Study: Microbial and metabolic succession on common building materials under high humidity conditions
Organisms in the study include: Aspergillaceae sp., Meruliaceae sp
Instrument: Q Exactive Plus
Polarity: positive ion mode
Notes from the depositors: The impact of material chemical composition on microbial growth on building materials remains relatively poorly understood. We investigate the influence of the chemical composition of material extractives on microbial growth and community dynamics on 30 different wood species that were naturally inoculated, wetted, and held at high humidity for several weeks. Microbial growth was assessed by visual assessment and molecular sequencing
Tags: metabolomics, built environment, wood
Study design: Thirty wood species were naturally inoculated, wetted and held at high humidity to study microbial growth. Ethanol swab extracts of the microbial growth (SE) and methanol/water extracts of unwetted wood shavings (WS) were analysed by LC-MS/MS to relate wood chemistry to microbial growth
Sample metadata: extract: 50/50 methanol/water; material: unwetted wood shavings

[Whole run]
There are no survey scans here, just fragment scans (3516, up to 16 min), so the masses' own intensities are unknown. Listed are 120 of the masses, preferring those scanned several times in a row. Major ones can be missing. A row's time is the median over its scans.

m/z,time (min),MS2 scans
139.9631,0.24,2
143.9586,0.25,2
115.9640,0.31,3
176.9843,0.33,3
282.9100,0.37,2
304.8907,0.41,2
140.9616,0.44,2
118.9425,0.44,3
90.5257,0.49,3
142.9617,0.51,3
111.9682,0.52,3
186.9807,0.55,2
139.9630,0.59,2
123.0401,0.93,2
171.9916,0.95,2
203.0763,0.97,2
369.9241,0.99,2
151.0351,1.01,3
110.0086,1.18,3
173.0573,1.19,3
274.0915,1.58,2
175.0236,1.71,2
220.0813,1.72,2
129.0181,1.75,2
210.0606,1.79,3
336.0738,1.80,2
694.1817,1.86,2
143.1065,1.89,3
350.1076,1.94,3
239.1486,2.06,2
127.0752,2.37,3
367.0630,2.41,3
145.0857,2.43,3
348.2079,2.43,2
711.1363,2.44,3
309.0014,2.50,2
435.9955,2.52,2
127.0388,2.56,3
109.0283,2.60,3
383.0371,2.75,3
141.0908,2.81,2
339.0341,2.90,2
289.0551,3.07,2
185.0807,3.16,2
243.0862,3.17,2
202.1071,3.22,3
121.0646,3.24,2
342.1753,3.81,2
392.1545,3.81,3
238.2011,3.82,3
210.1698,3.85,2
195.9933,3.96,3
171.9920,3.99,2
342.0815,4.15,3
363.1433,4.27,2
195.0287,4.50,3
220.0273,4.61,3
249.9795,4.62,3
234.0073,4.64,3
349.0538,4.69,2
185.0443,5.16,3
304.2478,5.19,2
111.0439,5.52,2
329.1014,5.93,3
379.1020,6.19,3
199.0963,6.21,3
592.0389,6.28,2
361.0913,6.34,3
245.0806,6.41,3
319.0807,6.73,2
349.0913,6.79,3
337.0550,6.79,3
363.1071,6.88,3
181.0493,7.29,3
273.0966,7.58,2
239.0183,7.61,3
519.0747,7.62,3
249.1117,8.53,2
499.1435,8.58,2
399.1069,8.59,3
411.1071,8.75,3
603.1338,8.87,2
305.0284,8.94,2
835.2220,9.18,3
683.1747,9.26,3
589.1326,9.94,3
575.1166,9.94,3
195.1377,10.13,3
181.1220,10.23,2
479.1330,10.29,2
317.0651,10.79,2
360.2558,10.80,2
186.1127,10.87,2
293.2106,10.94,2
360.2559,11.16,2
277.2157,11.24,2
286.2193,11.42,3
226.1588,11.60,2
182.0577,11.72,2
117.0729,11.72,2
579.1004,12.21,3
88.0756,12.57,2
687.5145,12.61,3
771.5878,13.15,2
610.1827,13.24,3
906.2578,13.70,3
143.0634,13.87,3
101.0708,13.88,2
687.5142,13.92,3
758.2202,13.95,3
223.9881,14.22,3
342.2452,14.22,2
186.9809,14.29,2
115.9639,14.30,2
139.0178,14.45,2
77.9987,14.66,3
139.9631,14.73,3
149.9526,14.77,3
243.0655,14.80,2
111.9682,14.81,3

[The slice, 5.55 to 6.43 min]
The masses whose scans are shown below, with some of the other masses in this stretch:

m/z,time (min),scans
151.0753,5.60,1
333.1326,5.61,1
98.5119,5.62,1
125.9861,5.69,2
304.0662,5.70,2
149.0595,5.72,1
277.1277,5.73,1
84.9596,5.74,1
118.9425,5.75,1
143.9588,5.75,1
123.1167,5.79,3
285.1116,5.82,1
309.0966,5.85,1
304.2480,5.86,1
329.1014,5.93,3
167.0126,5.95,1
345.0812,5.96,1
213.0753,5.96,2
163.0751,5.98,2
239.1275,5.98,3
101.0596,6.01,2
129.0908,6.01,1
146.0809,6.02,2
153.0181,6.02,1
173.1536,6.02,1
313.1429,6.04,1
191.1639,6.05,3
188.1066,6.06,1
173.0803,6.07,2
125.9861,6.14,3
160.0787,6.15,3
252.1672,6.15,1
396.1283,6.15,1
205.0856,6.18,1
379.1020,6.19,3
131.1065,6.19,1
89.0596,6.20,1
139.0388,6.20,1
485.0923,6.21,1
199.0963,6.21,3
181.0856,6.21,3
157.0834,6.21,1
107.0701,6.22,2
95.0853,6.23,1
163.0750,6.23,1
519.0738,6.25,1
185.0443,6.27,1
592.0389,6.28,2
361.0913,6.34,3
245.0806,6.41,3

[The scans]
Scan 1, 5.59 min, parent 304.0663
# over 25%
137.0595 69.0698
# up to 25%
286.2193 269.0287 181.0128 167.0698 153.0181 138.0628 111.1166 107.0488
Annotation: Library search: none. Tentative formulas, best first: C11H14NO9+ 0.75. The first would be C11H13NO9 as [M+H]+. Assuming C11H14NO9+: fragments: 181.0128 C8H5O5+, 167.0698 C9H11O3+, 153.0181 C7H5O4+, 137.0595 C8H9O2+, 69.0698 C5H9+.

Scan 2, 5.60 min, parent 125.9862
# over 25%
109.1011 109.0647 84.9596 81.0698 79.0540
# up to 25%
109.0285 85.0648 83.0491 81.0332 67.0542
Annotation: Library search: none. Formula: undetermined.

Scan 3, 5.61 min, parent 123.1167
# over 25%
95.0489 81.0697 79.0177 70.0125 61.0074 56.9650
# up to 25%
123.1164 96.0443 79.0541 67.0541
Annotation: Ion formula probably C9H15+. This spectrum alone may not be enough to confirm it.

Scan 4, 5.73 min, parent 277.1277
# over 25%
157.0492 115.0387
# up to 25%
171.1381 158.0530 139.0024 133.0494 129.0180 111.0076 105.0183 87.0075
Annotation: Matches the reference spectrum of Triethyl citrate. Formula C12H20O7, ion [M+H]+, structure CCOC(=O)CC(O)(CC(=O)OCC)C(=O)OCC.
Peak assignments: 87.0075 = C3H3O3+; 105.0183 = C3H5O4+; 111.0076 = C5H3O3+; 115.0387 = C5H7O3+; 129.0180 = C5H5O4+; 133.0494 = C5H9O4+; 157.0492 = C7H9O4+

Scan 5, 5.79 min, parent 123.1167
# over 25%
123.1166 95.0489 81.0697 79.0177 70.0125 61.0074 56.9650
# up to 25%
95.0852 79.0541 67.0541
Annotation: Ion formula probably C9H15+. This spectrum alone may not be enough to confirm it.

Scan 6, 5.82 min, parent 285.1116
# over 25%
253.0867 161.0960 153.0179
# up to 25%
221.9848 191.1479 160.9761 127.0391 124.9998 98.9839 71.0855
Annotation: Ion formula C17H17O4+; adduct and structure open. This scan alone may not settle the call. Estimated probability 0.97.
Peak assignments: 71.0855 = C5H11+; 127.0391 = C6H7O3+; 153.0179 = C7H5O4+; 161.0960 = C11H13O+; 253.0867 = C16H13O3+ (CH4O lost)

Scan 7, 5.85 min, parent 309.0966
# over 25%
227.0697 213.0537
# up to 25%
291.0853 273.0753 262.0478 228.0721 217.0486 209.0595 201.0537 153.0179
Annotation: Ion formula C15H17O7+; adduct and structure open. Estimated probability 0.99.
Peak assignments: 153.0179 = C7H5O4+; 201.0537 = C12H9O3+; 209.0595 = C14H9O2+; 213.0537 = C13H9O3+; 217.0486 = C12H9O4+ (C3H8O3 lost); 227.0697 = C14H11O3+; 273.0753 = C15H13O5+ (2 H2O lost); 291.0853 = C15H15O6+ (H2O lost)

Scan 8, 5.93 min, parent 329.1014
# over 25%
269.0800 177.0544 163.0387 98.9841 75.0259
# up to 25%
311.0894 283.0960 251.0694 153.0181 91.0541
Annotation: C18H17O6+; most likely C18H16O6 as [M+H]+. No structure assigned. Estimated probability 0.84.
Peak assignments: 91.0541 = C7H7+; 153.0181 = C7H5O4+; 163.0387 = C9H7O3+; 177.0544 = C10H9O3+; 251.0694 = C16H11O3+ (C2H6O3 lost); 269.0800 = C16H13O4+ (C2H4O2 lost); 283.0960 = C17H15O4+ (CH2O2 lost); 311.0894 = C18H15O5+ (H2O lost)

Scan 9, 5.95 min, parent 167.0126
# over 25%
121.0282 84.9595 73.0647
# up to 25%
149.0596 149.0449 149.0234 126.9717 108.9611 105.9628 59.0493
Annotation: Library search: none. Formula: undetermined. Fragments with one fitting formula: 59.0493 C3H7O+.

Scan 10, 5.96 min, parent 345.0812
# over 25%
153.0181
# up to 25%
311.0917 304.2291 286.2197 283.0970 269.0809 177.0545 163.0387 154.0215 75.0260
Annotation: [M+H]+ of C14H16O10; probably Theogallin, O=C(OC1CC(O)(C(=O)O)CC(O)C1O)c1cc(O)c(O)c(O)c1 or a near isomer. Estimated probability 0.88.
Peak assignments: 153.0181 = C7H5O4+; 163.0387 = C9H7O3+; 177.0545 = C10H9O3+
Candidates, with the chance of each: Theogallin, O=C(OC1CC(O)(C(=O)O)CC(O)C1O)c1cc(O)c(O)c(O)c1 as [M+H]+: 0.22; O=C(OC1(C(=O)O)CC(O)C(O)C(O)C1)c1cc(O)c(O)c(O)c1 as [M+H]+: 0.08; 4-O-Galloylquinic acid, O=C(OC1C(O)CC(O)(C(=O)O)CC1O)c1cc(O)c(O)c(O)c1 as [M+H]+: 0.04; O=C(OCC1OC(O)(CO)C(O)C(O)C1O)c1cc(O)c(O)c(O)c1 as [M+H-H2O]+: 0.04; galloylquinic acid, O=C(c1cc(O)c(O)c(O)c1)C1C(O)C(O)C(O)CC1(O)C(=O)O as [M+H]+: 0.03; not listed: 0.59

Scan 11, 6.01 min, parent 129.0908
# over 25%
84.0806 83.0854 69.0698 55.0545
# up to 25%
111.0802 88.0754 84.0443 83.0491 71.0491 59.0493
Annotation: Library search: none. Formula: undetermined. Neutral losses: H2O to 111.0802, CH2O2 to 83.0854, C2H6O to 83.0491, C2H4O2 to 69.0698. Fragments with one fitting formula: 111.0802 C7H11O+, 88.0754 C4H10NO+, 84.0806 C5H10N+, 84.0443 C4H6NO+, 83.0854 C6H11+, 83.0491 C5H7O+, 71.0491 C4H7O+, 69.0698 C5H9+, 59.0493 C3H7O+, 55.0545 C4H7+.

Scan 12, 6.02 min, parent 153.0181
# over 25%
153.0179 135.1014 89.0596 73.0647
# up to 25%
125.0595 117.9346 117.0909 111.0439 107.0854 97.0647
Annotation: Ion formula probably C7H5O4+. Much of the strong signal is not assigned to this ion.

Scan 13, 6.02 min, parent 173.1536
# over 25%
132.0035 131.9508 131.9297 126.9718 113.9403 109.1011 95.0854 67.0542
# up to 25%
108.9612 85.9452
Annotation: C10H21O2+; most likely C10H20O2 as [M+H]+. No structure assigned. Much of the strong signal is not assigned to this ion.

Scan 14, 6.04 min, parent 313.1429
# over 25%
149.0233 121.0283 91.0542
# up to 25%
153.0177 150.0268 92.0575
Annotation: Benzyl butyl phthalate, CCCCOC(=O)c1ccccc1C(=O)OCc1ccccc1 or a close isomer (C19H20O4, [M+H]+). Estimated probability 0.96. Class: Benzene and substituted derivatives.
Peak assignments: 91.0542 = C7H7+; 121.0283 = C7H5O2+; 149.0233 = C8H5O3+
Candidates for C19H20O4 [M+H]+, with the chance of each: Benzyl butyl phthalate, CCCCOC(=O)c1ccccc1C(=O)OCc1ccccc1: 0.47; not listed: 0.53

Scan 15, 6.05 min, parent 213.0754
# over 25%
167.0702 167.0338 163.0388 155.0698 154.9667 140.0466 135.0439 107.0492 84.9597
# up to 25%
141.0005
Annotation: C10H13O5+; most likely C10H12O5 as [M+H]+. No structure assigned. Estimated probability 0.96.
Peak assignments: 107.0492 = C7H7O+; 135.0439 = C8H7O2+ (C2H6O3 lost); 140.0466 = C7H8O3+•; 155.0698 = C8H11O3+ (C2H2O2 lost); 163.0388 = C9H7O3+; 167.0338 = C8H7O4+ (C2H6O lost); 167.0702 = C9H11O3+ (CH2O2 lost)
Candidates for C10H12O5 [M+H]+, with the chance of each: Danielone, COc1cc(C(=O)CO)cc(OC)c1O: 0.34; not listed: 0.66

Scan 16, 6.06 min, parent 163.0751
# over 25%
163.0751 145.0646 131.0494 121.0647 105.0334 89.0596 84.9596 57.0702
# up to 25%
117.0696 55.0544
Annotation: Ion formula C10H11O2+; adduct and structure open. Estimated probability 1.00.
Peak assignments: 55.0544 = C4H7+; 105.0334 = C7H5O+ (C3H6O lost); 117.0696 = C9H9+ (CH2O2 lost); 121.0647 = C8H9O+ (C2H2O lost); 131.0494 = C9H7O+ (CH4O lost); 145.0646 = C10H9O+ (H2O lost); 163.0751 = C10H11O2+ (precursor)

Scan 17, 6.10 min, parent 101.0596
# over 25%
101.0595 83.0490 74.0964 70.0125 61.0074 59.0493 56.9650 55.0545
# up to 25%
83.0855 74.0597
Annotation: Ion formula C5H9O2+; adduct and structure open. May be an in-source fragment. Estimated probability 1.00.
Peak assignments: 55.0545 = C4H7+ (CH2O2 lost); 59.0493 = C3H7O+ (C2H2O lost); 83.0490 = C5H7O+ (H2O lost); 101.0595 = C5H9O2+ (precursor)

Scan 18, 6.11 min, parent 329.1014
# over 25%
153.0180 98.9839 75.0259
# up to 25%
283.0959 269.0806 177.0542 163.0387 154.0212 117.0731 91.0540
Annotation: C18H17O6+; most likely C18H16O6 as [M+H]+. No structure assigned. Estimated probability 0.85.
Peak assignments: 91.0540 = C7H7+; 153.0180 = C7H5O4+; 163.0387 = C9H7O3+; 177.0542 = C10H9O3+; 269.0806 = C16H13O4+ (C2H4O2 lost)

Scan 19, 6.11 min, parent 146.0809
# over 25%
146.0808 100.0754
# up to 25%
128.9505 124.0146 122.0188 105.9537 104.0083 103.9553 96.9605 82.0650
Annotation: C6H12NO3+; most likely C6H11NO3 as [M+H]+. No structure assigned. Estimated probability 0.94.
Peak assignments: 82.0650 = C5H8N+ (CH2O2 + H2O lost); 100.0754 = C5H10NO+ (CH2O2 lost); 146.0808 = C6H12NO3+ (precursor)

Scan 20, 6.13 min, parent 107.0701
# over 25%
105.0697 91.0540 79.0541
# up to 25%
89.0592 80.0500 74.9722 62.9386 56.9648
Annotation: Ion formula C4H11O3+; adduct and structure open. Much of the strong signal is not assigned to this ion.

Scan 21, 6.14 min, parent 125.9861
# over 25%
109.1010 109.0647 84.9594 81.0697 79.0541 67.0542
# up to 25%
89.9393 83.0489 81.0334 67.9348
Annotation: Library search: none. Formula: undetermined.

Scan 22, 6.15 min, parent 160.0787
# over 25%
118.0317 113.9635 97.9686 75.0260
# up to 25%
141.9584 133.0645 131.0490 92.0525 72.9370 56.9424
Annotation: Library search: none. Formula: undetermined. Neutral losses: C3H6 to 118.0317.

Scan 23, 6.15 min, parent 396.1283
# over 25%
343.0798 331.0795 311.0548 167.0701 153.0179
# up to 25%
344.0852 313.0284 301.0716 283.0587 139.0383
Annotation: Ion formula probably C18H22NO9+. Estimated probability 0.51.
Peak assignments: 139.0383 = C7H7O3+; 153.0179 = C7H5O4+; 167.0701 = C9H11O3+; 283.0587 = C16H11O5+; 301.0716 = C16H13O6+; 311.0548 = C17H11O6+; 331.0795 = C17H15O7+; 343.0798 = C18H15O7+ (2 H2O + NH3 lost)

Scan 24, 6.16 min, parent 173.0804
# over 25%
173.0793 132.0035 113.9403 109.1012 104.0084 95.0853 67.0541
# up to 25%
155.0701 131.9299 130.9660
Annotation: Ion formula probably C8H13O4+. This spectrum alone may not be enough to confirm it. Much of the strong signal is not assigned to this ion.

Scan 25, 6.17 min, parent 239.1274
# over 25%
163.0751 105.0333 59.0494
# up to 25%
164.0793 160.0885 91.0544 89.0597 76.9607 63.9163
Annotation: C13H19O4+; most likely C13H18O4 as [M+H]+. No structure assigned. Estimated probability 0.99.
Peak assignments: 59.0494 = C3H7O+; 91.0544 = C7H7+; 105.0333 = C7H5O+; 163.0751 = C10H11O2+ (C3H8O2 lost)
Candidates for C13H18O4 [M+H]+, with the chance of each: 2-[2-(2-methoxyethoxy)ethoxy]-1-phenylethanone, COCCOCCOCC(=O)c1ccccc1: 0.14; 1-(2-hydroxypropoxy)propan-2-yl benzoate, CC(O)COCC(C)OC(=O)c1ccccc1: 0.09; not listed: 0.77

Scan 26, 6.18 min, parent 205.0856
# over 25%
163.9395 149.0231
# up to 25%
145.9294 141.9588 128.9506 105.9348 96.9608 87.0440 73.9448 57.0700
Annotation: [M+H-H2O]+ of C12H14O4; best candidate, uncertain: Monobutyl phthalate, CCCCOC(=O)c1ccccc1C(=O)O. Estimated probability 0.59.
Peak assignments: 57.0700 = C4H9+; 87.0440 = C4H7O2+; 149.0231 = C8H5O3+ (C4H8 lost)
Candidates for C12H14O4 [M+H-H2O]+, with the chance of each: Monobutyl phthalate, CCCCOC(=O)c1ccccc1C(=O)O: 0.59; not listed: 0.41

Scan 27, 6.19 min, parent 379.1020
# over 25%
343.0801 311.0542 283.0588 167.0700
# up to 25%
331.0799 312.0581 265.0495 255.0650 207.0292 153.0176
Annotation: C18H19O9+; most likely C18H18O9 as [M+H]+. No structure assigned. Estimated probability 0.98.
Peak assignments: 153.0176 = C7H5O4+; 167.0700 = C9H11O3+; 207.0292 = C10H7O5+; 255.0650 = C15H11O4+; 265.0495 = C16H9O4+; 283.0588 = C16H11O5+; 311.0542 = C17H11O6+; 331.0799 = C17H15O7+ (CH4O2 lost); 343.0801 = C18H15O7+ (2 H2O lost)

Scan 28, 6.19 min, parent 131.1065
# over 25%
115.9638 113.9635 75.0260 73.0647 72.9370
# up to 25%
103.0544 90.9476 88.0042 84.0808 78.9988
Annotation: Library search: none. Formula: undetermined. Fragments with one fitting formula: 84.0808 C5H10N+, 73.0647 C4H9O+.

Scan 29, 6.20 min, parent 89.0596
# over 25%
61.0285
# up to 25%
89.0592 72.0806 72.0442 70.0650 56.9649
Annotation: [M+H]+ of C4H8O2, probably Ethyl acetate, CCOC(C)=O. Estimated probability 0.73.
Peak assignments: 61.0285 = C2H5O2+ (C2H4 lost); 89.0592 = C4H9O2+ (precursor)
Candidates for C4H8O2 [M+H]+, with the chance of each: Ethyl acetate, CCOC(C)=O: 0.73; not listed: 0.27

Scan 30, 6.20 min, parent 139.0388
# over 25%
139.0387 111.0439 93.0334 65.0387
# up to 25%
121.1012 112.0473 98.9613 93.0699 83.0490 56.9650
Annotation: [M+H]+ of C7H6O3; best candidate, uncertain: 3,4-Dihydroxybenzaldehyde, O=Cc1ccc(O)c(O)c1. Estimated probability 0.60.
Peak assignments: 65.0387 = C5H5+ (C2H2O3 lost); 83.0490 = C5H7O+ (C2O2 lost); 93.0334 = C6H5O+ (CH2O2 lost); 111.0439 = C6H7O2+ (CO lost); 139.0387 = C7H7O3+ (precursor)
Candidates for C7H6O3 [M+H]+, with the chance of each: 3,4-Dihydroxybenzaldehyde, O=Cc1ccc(O)c(O)c1: 0.60; 2,3-Dihydroxybenzaldehyde, O=Cc1cccc(O)c1O: 0.06; 2,5-Dihydroxybenzaldehyde, O=Cc1cc(O)ccc1O: 0.04; not listed: 0.30

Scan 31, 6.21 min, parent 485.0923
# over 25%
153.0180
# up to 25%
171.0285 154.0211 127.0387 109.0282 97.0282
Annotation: Neutral formula C20H20O14 ([M+H]+); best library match [3,4,5-trihydroxy-6-(3,4,5-trihydroxybenzoyl)oxyoxan-2-yl]methyl 3,4,5-trihydroxybenzoate, SMILES O=C(OCC1OC(OC(=O)c2cc(O)c(O)c(O)c2)C(O)C(O)C1O)c1cc(O)c(O)c(O)c1. Isomers are not excluded.
Peak assignments: 97.0282 = C5H5O2+; 109.0282 = C6H5O2+; 127.0387 = C6H7O3+; 153.0180 = C7H5O4+; 171.0285 = C7H7O5+

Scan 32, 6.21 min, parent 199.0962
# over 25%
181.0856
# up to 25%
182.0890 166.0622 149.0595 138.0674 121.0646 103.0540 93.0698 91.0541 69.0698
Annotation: C10H15O4+; most likely C10H14O4 as [M+H]+. No structure assigned. Estimated probability 0.97.
Peak assignments: 69.0698 = C5H9+; 91.0541 = C7H7+; 93.0698 = C7H9+; 121.0646 = C8H9O+ (C2H6O3 lost); 149.0595 = C9H9O2+; 166.0622 = C9H10O3+•; 181.0856 = C10H13O3+ (H2O lost)

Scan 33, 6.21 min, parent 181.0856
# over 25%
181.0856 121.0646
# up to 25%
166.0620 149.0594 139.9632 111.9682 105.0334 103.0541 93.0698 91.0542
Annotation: Ion formula C10H13O3+; adduct and structure open. Estimated probability 0.98.
Peak assignments: 91.0542 = C7H7+ (C3H6O3 lost); 93.0698 = C7H9+ (C3H4O3 lost); 103.0541 = C8H7+ (C2H6O3 lost); 105.0334 = C7H5O+ (C3H8O2 lost); 121.0646 = C8H9O+ (C2H4O2 lost); 149.0594 = C9H9O2+ (CH4O lost); 166.0620 = C9H10O3+•; 181.0856 = C10H13O3+ (precursor)

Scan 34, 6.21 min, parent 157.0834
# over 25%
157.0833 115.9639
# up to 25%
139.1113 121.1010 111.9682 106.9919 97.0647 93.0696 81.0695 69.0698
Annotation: Ion formula C6H14NaO3+; adduct and structure open. Another ion of the same compound would help confirm this.

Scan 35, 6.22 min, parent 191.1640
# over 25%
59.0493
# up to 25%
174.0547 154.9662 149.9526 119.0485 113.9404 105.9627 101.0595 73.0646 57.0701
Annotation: C10H23O3+; most likely C10H22O3 as [M+H]+. No structure assigned. Estimated probability 0.81.
Peak assignments: 57.0701 = C4H9+; 59.0493 = C3H7O+; 73.0646 = C4H9O+; 101.0595 = C5H9O2+
Candidates for C10H22O3 [M+H]+, with the chance of each: 1-(1-butoxypropan-2-yloxy)propan-2-ol, CCCCOCC(C)OCC(C)O: 0.18; 2-(2-butoxypropoxy)propan-1-ol, CCCCOC(C)COC(C)CO: 0.05; not listed: 0.77

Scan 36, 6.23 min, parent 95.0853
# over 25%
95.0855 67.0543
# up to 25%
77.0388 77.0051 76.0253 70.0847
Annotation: Ion formula C7H11+; adduct and structure open. Estimated probability 0.99.
Peak assignments: 67.0543 = C5H7+ (C2H4 lost); 95.0855 = C7H11+ (precursor)

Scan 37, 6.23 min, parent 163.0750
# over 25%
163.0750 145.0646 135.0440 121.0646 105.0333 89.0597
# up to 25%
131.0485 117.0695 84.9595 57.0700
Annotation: Ion formula C10H11O2+; adduct and structure open. May be an in-source fragment. Estimated probability 1.00.
Peak assignments: 105.0333 = C7H5O+ (C3H6O lost); 117.0695 = C9H9+ (CH2O2 lost); 121.0646 = C8H9O+ (C2H2O lost); 131.0485 = C9H7O+ (CH4O lost); 135.0440 = C8H7O2+ (C2H4 lost); 145.0646 = C10H9O+ (H2O lost); 163.0750 = C10H11O2+ (precursor)

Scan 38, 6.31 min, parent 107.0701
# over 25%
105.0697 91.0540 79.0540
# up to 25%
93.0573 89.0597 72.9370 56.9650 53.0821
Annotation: Ion formula C4H11O3+; adduct and structure open. Much of the strong signal is not assigned to this ion.

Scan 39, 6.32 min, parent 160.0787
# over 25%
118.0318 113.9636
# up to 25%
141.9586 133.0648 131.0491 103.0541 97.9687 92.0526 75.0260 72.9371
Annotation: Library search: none. Formula: undetermined. Neutral losses: C3H6 to 118.0318.

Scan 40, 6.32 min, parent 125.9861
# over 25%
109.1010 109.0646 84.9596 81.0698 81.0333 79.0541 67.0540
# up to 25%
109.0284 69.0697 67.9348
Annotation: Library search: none. Formula: undetermined.

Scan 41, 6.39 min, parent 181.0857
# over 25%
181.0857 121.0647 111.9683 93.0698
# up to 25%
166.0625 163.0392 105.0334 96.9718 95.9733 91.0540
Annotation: Ion formula C10H13O3+; adduct and structure open.

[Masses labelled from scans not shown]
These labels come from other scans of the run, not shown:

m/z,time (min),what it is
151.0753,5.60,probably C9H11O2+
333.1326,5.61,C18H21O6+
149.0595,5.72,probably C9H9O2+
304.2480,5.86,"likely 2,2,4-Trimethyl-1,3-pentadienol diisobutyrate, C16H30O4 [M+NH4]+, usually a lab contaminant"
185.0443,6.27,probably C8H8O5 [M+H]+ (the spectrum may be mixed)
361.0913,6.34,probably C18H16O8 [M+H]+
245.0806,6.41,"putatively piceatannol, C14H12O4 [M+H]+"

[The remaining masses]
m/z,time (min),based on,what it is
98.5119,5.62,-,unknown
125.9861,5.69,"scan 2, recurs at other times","unknown (perhaps background, or a peak's tail)"
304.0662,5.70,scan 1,unknown
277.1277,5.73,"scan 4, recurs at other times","putatively Triethyl citrate, C12H20O7 [M+H]+, usually a lab contaminant (perhaps background, or a peak's tail)"
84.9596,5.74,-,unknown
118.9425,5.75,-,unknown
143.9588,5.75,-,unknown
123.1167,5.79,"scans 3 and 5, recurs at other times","tentatively C9H15+ (perhaps background, or a peak's tail)"
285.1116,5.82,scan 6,probably C17H17O4+
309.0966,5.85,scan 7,C15H17O7+
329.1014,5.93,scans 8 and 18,probably C18H16O6 [M+H]+
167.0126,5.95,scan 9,unknown
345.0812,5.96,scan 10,"likely Theogallin or an isomer, C14H16O10 [M+H]+"
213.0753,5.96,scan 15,probably C10H12O5 [M+H]+
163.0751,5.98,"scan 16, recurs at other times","C10H11O2+ (perhaps background, or a peak's tail)"
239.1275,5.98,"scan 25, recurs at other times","probably C13H18O4 [M+H]+ (perhaps background, or a peak's tail)"
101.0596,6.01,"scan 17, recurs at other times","C5H9O2+ (perhaps background, or a peak's tail)"
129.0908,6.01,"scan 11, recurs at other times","unknown (perhaps background, or a peak's tail)"
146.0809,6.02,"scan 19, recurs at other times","probably C6H11NO3 [M+H]+ (perhaps background, or a peak's tail)"
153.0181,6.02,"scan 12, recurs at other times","tentatively C7H5O4+ (the spectrum may be mixed) (perhaps background, or a peak's tail)"
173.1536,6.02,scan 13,probably C10H20O2 [M+H]+ (the spectrum may be mixed)
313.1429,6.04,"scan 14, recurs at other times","Benzyl butyl phthalate or an isomer, C19H20O4 [M+H]+, usually a lab contaminant (perhaps background, or a peak's tail)"
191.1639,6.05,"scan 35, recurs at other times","probably C10H22O3 [M+H]+ (perhaps background, or a peak's tail)"
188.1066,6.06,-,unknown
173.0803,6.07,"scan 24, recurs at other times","tentatively C8H13O4+ (the spectrum may be mixed) (perhaps background, or a peak's tail)"
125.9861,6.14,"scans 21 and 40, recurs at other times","unknown (perhaps background, or a peak's tail)"
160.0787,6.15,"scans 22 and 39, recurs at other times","unknown (perhaps background, or a peak's tail)"
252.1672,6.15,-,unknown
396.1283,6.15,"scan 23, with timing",probably [M+NH4]+ of the molecule that gives 379.1020 (C18H18O9)
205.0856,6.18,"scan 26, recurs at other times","tentatively Monobutyl phthalate, C12H14O4 [M+H-H2O]+, usually a lab contaminant (perhaps background, or a peak's tail)"
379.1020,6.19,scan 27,probably C18H18O9 [M+H]+
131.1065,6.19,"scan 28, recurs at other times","unknown (perhaps background, or a peak's tail)"
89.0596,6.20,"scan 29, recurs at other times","likely Ethyl acetate, C4H8O2 [M+H]+, usually a lab contaminant (perhaps background, or a peak's tail)"
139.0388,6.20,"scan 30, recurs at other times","tentatively 3,4-Dihydroxybenzaldehyde, C7H6O3 [M+H]+ (perhaps background, or a peak's tail)"
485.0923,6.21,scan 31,"putatively [3,4,5-trihydroxy-6-(3,4,5-trihydroxybenzoyl)oxyoxan-2-yl]methyl 3,4,5-trihydroxybenzoate or an isomer, C20H20O14 [M+H]+"
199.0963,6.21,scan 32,probably C10H14O4 [M+H]+
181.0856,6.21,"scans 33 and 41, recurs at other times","C10H13O3+ (perhaps background, or a peak's tail)"
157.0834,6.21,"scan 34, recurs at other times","probably C6H14NaO3+ (perhaps background, or a peak's tail)"
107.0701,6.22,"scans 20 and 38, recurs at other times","probably C4H11O3+ (the spectrum may be mixed) (perhaps background, or a peak's tail)"
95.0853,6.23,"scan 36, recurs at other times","C7H11+ (perhaps background, or a peak's tail)"
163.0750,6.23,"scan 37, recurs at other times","C10H11O2+ (perhaps background, or a peak's tail)"
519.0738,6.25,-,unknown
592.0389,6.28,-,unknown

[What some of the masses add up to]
- At 6.19 min, 2 masses probably come from one molecule, C18H18O9: 379.1020 [M+H]+ and 396.1283 [M+NH4]+.